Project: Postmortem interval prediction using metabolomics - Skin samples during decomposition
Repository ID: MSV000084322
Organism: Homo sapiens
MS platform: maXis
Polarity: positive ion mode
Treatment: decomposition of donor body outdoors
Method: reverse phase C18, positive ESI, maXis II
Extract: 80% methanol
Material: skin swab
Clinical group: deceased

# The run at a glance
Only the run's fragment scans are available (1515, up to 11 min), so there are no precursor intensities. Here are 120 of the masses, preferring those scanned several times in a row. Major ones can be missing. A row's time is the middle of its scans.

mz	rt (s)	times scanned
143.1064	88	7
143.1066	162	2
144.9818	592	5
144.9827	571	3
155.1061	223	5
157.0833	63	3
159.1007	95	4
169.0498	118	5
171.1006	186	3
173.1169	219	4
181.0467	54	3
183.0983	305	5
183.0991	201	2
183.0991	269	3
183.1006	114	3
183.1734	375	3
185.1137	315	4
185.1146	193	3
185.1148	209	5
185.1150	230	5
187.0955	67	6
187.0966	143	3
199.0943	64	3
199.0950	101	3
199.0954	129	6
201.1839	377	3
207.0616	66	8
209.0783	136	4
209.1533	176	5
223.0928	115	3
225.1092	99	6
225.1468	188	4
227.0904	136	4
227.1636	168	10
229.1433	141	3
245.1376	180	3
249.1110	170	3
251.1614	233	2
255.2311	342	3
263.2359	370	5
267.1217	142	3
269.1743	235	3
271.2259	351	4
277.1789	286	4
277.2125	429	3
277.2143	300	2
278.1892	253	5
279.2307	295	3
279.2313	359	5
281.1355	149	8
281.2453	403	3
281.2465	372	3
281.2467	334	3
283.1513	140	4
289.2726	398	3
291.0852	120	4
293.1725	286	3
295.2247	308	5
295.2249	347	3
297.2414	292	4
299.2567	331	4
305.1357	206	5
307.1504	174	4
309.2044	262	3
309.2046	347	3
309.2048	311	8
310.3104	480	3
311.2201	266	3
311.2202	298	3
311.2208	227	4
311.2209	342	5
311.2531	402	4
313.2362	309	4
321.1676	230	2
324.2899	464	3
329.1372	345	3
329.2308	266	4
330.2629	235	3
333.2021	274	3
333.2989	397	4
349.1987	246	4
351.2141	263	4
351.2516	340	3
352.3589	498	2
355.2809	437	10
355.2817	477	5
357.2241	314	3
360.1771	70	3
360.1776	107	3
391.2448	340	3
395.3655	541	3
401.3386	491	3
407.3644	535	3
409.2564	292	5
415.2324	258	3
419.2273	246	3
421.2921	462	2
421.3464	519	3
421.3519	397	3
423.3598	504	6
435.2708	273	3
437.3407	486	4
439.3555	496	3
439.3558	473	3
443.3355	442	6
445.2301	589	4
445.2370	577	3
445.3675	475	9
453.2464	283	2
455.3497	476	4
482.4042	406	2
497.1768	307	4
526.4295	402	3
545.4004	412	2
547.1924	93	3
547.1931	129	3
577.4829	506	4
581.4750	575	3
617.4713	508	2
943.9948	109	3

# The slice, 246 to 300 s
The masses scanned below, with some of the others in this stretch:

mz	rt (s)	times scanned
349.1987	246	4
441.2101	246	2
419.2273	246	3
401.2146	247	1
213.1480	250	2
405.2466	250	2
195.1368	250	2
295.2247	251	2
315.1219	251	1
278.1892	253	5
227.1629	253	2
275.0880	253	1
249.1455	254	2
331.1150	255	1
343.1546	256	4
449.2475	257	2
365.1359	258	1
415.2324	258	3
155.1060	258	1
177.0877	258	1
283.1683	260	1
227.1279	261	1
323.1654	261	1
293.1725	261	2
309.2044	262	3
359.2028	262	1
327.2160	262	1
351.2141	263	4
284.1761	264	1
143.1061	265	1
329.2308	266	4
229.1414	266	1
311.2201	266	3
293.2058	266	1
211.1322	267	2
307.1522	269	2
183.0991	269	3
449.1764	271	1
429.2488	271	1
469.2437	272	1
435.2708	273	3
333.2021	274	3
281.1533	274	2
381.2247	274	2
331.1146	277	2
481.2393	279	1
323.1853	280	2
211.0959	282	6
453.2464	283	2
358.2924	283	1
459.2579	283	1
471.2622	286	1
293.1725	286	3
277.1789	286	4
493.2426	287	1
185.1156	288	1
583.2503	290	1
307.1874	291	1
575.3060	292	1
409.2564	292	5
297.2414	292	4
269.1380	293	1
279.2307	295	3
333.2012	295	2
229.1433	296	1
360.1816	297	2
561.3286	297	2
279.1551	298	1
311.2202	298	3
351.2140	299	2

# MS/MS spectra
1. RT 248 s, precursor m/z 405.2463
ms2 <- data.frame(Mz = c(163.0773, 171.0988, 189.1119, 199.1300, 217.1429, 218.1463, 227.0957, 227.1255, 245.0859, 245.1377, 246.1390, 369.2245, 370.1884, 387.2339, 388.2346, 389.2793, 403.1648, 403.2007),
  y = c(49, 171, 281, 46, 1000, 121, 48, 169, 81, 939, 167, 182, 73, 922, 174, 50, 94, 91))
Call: Tentative composition C20H37O8+.
Peaks: 189.1119 C9H17O4+; 217.1429 C11H21O4+; 227.1255 C12H19O4+; 245.1377 C12H21O5+; 369.2245 C20H33O6+ (2 H2O lost); 387.2339 C20H35O7+ (H2O lost)

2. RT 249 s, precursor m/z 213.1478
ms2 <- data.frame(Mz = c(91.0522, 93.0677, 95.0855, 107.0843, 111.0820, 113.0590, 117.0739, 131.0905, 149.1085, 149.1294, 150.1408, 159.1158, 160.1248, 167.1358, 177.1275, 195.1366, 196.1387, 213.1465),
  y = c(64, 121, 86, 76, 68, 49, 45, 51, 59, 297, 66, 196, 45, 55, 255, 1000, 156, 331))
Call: Ion C12H21O3+, likely [M+H]+ of C12H20O3; structure open. Estimated probability 0.81.
Peaks: 95.0855 C7H11+; 107.0843 C8H11+; 111.0820 C7H11O+; 113.0590 C6H9O2+; 159.1158 C12H15+ (3 H2O lost); 177.1275 C12H17O+ (2 H2O lost); 195.1366 C12H19O2+ (H2O lost); 213.1465 precursor
Candidates, with the chance of each: Dodecanedioic acid, O=C(O)CCCCCCCCCCC(=O)O as [M+H-H2O]+ 17%; oxacyclotridecane-2,9-dione, O=C1CCCCCCC(=O)OCCCC1 as [M+H]+ 5%; not listed 78%

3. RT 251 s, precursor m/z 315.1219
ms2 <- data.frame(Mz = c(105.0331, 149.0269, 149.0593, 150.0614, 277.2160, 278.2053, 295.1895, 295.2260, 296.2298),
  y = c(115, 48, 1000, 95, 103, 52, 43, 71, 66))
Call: Tentatively Diethylene glycol dibenzoate, O=C(OCCOCCOC(=O)c1ccccc1)c1ccccc1 or a related isomer (C18H18O5, [M+H]+). A better scan would help confirm this. Estimated probability 0.52.
Peaks: 105.0331 C7H5O+; 149.0593 C9H9O2+
Candidates for C18H18O5 [M+H]+, with the chance of each: Diethylene glycol dibenzoate, O=C(OCCOCCOC(=O)c1ccccc1)c1ccccc1 44%; not listed 56%

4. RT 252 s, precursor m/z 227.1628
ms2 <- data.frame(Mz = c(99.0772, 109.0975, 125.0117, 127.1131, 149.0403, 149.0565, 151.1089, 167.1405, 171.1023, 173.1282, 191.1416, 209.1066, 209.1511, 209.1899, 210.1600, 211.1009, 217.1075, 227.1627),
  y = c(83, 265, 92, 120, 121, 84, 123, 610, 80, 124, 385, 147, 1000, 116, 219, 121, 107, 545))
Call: Tentative composition C13H23O3+.

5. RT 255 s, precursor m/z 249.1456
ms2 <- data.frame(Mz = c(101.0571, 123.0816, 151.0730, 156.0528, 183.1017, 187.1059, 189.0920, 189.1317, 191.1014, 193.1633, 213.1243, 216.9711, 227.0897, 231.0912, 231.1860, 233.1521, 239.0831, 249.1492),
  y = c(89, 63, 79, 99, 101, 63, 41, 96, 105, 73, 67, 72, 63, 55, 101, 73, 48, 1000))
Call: Tentative composition C15H21O3+. A better scan would help confirm this.

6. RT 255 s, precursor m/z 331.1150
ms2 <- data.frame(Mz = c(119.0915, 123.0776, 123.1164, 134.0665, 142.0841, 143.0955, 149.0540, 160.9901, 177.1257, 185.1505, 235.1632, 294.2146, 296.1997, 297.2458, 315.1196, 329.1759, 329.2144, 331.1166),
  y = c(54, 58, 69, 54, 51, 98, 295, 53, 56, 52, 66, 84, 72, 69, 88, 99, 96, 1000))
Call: Tentative composition C18H19O6+. A better scan would help confirm this.

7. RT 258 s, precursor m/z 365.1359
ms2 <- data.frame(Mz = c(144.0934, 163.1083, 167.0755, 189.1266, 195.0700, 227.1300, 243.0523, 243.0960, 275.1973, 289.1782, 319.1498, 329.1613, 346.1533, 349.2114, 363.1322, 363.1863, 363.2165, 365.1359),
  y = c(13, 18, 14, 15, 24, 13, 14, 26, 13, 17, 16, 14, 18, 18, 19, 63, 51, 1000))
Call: Tentative composition C20H22NaO5+. Another ion of the same compound would help confirm this.

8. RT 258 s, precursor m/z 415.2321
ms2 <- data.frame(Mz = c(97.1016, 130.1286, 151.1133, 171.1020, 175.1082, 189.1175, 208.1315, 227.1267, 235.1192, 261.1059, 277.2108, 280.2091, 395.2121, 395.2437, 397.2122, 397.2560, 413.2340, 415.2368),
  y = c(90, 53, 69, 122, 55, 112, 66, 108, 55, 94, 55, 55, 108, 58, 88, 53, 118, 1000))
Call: Tentative composition C21H35O8+. Another ion of the same compound would help confirm this.

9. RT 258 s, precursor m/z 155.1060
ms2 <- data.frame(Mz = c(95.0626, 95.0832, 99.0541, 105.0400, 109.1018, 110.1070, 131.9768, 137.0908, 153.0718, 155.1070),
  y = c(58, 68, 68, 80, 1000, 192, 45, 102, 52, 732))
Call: Ion C9H15O2+, likely [M+H]+ of C9H14O2; structure open. A better scan would help confirm this. Estimated probability 0.84.
Peaks: 109.1018 C8H13+ (CH2O2 lost); 155.1070 precursor

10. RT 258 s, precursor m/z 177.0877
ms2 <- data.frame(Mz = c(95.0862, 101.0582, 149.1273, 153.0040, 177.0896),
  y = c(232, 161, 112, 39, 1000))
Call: Elutes with scan 9, and the two masses fit one molecule, C9H14O2, as [M+H]+ there and [M+Na]+ here. So this ion is probably C9H14NaO2+.
Peaks: 95.0862 C7H11+ (C2H3NaO2 lost); 101.0582 C5H9O2+ (C4H5Na lost); 177.0896 precursor

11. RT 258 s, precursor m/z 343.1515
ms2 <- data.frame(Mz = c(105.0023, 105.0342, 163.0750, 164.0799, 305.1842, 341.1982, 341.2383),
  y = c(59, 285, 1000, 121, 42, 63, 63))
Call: Tentatively Di(propylene glycol) dibenzoate, CC(COCC(C)OC(=O)c1ccccc1)OC(=O)c1ccccc1 (C20H22O5, [M+H]+). A better scan would help confirm this. Estimated probability 0.50.
Peaks: 105.0342 C7H5O+; 163.0750 C10H11O2+
Candidates for C20H22O5 [M+H]+, with the chance of each: Di(propylene glycol) dibenzoate, CC(COCC(C)OC(=O)c1ccccc1)OC(=O)c1ccccc1 50%; 2-(2-benzoyloxypropoxy)propyl benzoate, CC(COC(=O)c1ccccc1)OCC(C)OC(=O)c1ccccc1 7%; 3-(3-benzoyloxypropoxy)propyl benzoate, O=C(OCCCOCCCOC(=O)c1ccccc1)c1ccccc1 6%; not listed 37%

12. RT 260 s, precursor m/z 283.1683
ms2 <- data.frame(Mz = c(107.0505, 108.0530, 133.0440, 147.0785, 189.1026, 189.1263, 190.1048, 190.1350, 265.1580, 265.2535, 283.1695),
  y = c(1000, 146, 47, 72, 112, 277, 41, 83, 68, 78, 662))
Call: The ion is C19H23O2+. A better scan would help confirm this. Estimated probability 0.91.
Peaks: 107.0505 C7H7O+; 189.1263 C13H17O+ (C6H6O lost); 265.1580 C19H21O+ (H2O lost); 283.1695 precursor

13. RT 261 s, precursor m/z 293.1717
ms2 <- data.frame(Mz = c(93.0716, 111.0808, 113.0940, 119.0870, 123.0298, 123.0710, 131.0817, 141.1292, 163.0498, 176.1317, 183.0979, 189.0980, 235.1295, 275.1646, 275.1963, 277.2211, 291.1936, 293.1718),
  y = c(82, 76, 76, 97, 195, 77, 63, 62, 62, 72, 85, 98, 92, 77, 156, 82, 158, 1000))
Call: Tentative composition C17H25O4+. A better scan would help confirm this.

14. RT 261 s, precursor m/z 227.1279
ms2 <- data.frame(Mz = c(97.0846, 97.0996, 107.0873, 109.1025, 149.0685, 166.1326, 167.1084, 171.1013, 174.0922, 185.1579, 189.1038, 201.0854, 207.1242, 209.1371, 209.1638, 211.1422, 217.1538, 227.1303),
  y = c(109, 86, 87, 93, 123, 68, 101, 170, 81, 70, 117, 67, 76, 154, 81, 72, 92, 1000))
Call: Tentative composition C12H19O4+. A better scan would help confirm this.

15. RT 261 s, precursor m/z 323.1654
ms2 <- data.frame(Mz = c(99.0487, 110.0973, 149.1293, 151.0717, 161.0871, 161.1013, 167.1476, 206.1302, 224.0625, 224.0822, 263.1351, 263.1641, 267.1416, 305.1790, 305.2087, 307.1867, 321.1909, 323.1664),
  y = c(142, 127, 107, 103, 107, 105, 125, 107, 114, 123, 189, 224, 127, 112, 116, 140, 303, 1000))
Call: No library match. Formula: undetermined. Small ions: 110.0973 C7H12N+.

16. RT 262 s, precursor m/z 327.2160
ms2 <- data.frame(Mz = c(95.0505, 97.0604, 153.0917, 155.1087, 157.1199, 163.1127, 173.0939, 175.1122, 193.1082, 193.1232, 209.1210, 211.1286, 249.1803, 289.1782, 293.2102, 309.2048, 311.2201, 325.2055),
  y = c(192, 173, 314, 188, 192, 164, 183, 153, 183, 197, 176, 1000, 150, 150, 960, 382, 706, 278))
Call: Tentative composition C18H31O5+. A better scan would help confirm this.

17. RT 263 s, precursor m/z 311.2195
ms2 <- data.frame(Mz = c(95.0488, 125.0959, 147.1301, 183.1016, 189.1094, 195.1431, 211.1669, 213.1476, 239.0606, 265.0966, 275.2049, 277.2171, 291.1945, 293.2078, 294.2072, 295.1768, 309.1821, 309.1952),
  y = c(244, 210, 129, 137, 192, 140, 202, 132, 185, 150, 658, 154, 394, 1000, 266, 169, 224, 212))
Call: The ion is C18H31O4+. A better scan would help confirm this. Some main peaks are unassigned, so the spectrum may be mixed.

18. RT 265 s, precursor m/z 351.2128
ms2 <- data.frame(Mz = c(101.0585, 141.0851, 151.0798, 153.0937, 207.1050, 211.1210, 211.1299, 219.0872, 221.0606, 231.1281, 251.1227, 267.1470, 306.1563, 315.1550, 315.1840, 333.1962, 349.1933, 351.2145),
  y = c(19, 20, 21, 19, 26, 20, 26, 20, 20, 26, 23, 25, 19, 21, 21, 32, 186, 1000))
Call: Tentative composition C20H31O5+. A better scan would help confirm this.

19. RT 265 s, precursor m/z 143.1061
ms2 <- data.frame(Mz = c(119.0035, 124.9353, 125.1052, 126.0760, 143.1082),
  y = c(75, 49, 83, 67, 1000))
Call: Tentative composition C8H15O2+. A better scan would help confirm this.

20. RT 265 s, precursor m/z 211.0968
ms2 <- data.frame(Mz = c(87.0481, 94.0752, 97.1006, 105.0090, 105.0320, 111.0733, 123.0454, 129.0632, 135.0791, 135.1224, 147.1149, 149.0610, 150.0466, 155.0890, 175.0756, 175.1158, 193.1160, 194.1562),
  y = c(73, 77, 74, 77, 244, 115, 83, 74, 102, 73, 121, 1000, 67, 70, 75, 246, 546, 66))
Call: Tentative composition C11H15O4+. Estimated probability 0.57.
Peaks: 97.1006 C7H13+; 105.0320 C7H5O+; 123.0454 C7H7O2+ (C4H8O2 lost); 135.0791 C9H11O+ (C2H4O3 lost); 149.0610 C9H9O2+ (C2H6O2 lost); 175.0756 C11H11O2+ (2 H2O lost)
Candidates for C11H14O4 [M+H]+, with the chance of each: 2-(2-Hydroxyethoxy)ethyl benzoate, O=C(OCCOCCO)c1ccccc1 19%; not listed 81%

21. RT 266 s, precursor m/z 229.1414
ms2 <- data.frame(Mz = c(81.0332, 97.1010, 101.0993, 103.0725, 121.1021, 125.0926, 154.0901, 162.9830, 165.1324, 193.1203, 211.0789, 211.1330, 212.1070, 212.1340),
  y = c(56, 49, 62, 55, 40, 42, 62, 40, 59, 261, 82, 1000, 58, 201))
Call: The ion is C12H21O4+. A better scan would help confirm this. Estimated probability 0.96.
Peaks: 81.0332 C5H5O+; 97.1010 C7H13+; 121.1021 C9H13+; 193.1203 C12H17O2+ (2 H2O lost); 211.1330 C12H19O3+ (H2O lost)

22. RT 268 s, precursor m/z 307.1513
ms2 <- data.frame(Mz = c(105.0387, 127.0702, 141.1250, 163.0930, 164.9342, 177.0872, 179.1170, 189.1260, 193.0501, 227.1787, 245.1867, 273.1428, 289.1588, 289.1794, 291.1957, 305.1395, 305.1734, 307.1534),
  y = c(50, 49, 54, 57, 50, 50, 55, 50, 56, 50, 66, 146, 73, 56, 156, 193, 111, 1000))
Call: Tentative composition C17H23O5+. This spectrum alone may not be enough to confirm it.

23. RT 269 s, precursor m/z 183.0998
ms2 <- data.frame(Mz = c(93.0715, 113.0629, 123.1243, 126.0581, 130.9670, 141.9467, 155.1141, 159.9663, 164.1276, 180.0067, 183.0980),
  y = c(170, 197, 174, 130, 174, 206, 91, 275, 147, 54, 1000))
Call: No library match. Formula: undetermined.

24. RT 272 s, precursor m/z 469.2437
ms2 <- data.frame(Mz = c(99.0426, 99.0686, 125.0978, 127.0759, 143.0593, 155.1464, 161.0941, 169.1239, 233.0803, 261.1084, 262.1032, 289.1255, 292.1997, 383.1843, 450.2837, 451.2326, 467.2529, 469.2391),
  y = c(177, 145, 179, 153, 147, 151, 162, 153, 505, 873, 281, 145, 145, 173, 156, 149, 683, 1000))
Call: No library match. Formula: undetermined. Losses from the precursor: H2O to 451.2326. Small ions: 125.0978 C8H13O+.

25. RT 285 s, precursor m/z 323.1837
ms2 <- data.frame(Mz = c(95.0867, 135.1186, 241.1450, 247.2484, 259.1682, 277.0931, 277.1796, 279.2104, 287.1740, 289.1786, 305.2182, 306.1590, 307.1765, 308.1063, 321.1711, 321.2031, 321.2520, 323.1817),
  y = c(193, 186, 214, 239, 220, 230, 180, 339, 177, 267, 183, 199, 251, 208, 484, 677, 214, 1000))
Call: Tentative composition C18H27O5+. A better scan would help confirm this. Some main peaks are unassigned, so the spectrum may be mixed.

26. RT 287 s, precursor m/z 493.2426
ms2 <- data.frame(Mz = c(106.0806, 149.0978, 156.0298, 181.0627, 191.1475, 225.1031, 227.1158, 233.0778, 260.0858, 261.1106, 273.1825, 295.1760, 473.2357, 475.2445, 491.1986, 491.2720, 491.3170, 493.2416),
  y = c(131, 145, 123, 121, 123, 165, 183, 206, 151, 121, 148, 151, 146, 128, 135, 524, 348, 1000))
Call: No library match. Formula: undetermined. Losses from the precursor: HF to 473.2357.

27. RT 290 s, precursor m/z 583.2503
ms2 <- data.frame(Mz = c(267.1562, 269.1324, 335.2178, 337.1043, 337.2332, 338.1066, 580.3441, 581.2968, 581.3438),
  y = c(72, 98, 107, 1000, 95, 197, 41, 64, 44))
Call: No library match. Candidate ion formulas, none certain: C27H39N2O12+, score 0.12.

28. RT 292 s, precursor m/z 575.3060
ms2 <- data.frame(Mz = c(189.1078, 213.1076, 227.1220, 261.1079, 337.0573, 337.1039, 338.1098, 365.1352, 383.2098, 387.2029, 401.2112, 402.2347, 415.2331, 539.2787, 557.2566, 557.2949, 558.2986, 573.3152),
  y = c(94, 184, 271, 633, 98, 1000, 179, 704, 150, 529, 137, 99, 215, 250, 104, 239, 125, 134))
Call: The ion is C28H47O12+. A better scan would help confirm this. Some main peaks are unassigned, so the spectrum may be mixed.

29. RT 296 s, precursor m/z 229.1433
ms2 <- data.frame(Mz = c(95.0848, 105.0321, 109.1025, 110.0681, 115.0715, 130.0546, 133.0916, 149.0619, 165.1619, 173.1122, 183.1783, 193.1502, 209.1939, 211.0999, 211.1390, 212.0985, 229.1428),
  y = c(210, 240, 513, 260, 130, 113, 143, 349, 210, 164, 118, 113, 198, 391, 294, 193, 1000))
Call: Tentative composition C12H21O4+. Another ion of the same compound would help confirm this.

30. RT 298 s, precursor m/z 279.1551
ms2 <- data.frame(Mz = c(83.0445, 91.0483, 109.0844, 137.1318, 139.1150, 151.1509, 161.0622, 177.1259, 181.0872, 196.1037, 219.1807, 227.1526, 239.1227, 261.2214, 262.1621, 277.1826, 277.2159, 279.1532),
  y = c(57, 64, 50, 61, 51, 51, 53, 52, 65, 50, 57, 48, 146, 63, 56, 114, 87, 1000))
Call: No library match. Formula: undetermined.

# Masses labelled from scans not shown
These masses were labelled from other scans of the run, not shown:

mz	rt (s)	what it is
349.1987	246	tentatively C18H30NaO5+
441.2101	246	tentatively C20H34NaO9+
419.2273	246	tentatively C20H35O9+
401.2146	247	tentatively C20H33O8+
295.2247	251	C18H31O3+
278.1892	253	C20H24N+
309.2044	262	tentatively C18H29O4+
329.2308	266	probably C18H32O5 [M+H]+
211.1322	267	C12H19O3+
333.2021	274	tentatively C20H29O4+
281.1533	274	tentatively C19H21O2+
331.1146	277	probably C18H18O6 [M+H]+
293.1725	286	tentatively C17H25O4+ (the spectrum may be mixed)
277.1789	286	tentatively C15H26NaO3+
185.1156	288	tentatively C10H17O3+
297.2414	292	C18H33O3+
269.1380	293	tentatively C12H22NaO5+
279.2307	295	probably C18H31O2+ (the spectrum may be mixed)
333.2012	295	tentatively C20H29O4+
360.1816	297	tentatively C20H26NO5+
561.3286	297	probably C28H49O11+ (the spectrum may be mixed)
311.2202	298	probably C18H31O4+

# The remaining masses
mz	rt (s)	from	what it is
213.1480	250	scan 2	probably C12H20O3 [M+H]+
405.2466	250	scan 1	tentatively C20H37O8+
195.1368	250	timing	probably [M+H-H2O]+ of the molecule that gives 213.1480 (C12H20O3)
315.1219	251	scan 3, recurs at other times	tentatively Diethylene glycol dibenzoate or an isomer, C18H18O5 [M+H]+, usually a lab contaminant (perhaps background, or a peak's tail)
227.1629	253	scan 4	tentatively C13H23O3+
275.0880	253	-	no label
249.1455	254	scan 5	tentatively C15H21O3+
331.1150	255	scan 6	tentatively C18H19O6+
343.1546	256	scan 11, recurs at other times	tentatively Di(propylene glycol) dibenzoate, C20H22O5 [M+H]+, usually a lab contaminant (perhaps background, or a peak's tail)
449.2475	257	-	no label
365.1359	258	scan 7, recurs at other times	tentatively C20H22NaO5+ (perhaps background, or a peak's tail)
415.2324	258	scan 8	tentatively C21H35O8+
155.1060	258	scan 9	probably C9H14O2 [M+H]+
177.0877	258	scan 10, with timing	probably [M+Na]+ of the molecule that gives 155.1060 (C9H14O2)
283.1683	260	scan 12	probably C19H23O2+
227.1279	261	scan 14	tentatively C12H19O4+
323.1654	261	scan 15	no label
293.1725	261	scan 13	tentatively C17H25O4+
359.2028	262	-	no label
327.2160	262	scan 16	tentatively C18H31O5+
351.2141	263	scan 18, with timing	tentatively C20H31O5+, though it may just be [M+Na]+ of the molecule that gives 329.2308 (C18H32O5)
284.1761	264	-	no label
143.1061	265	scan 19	tentatively C8H15O2+
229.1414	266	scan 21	probably C12H21O4+
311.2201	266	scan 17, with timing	probably [M+H-H2O]+ of the molecule that gives 329.2308 (C18H32O5)
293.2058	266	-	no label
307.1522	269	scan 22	tentatively C17H23O5+
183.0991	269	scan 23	no label
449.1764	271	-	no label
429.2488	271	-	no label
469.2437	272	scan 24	no label
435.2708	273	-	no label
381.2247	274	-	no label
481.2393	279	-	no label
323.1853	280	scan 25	tentatively C18H27O5+ (the spectrum may be mixed)
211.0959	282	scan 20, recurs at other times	tentatively C11H15O4+ (perhaps background, or a peak's tail)
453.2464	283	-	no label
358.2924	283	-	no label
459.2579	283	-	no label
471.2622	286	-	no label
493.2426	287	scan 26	no label
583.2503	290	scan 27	no label
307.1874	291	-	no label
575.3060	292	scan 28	probably C28H47O12+ (the spectrum may be mixed)
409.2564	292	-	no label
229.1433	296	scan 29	tentatively C12H21O4+
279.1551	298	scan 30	no label
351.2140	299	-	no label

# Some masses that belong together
- At 250 s, 2 masses probably come from one molecule, C12H20O3: 213.1480 [M+H]+ and 195.1368 [M+H-H2O]+.
- At 258 s, 2 masses probably come from one molecule, C9H14O2: 155.1060 [M+H]+ and 177.0877 [M+Na]+.
- At 266 s, 2 masses probably come from one molecule, C18H32O5: 329.2308 [M+H]+ and 311.2201 [M+H-H2O]+.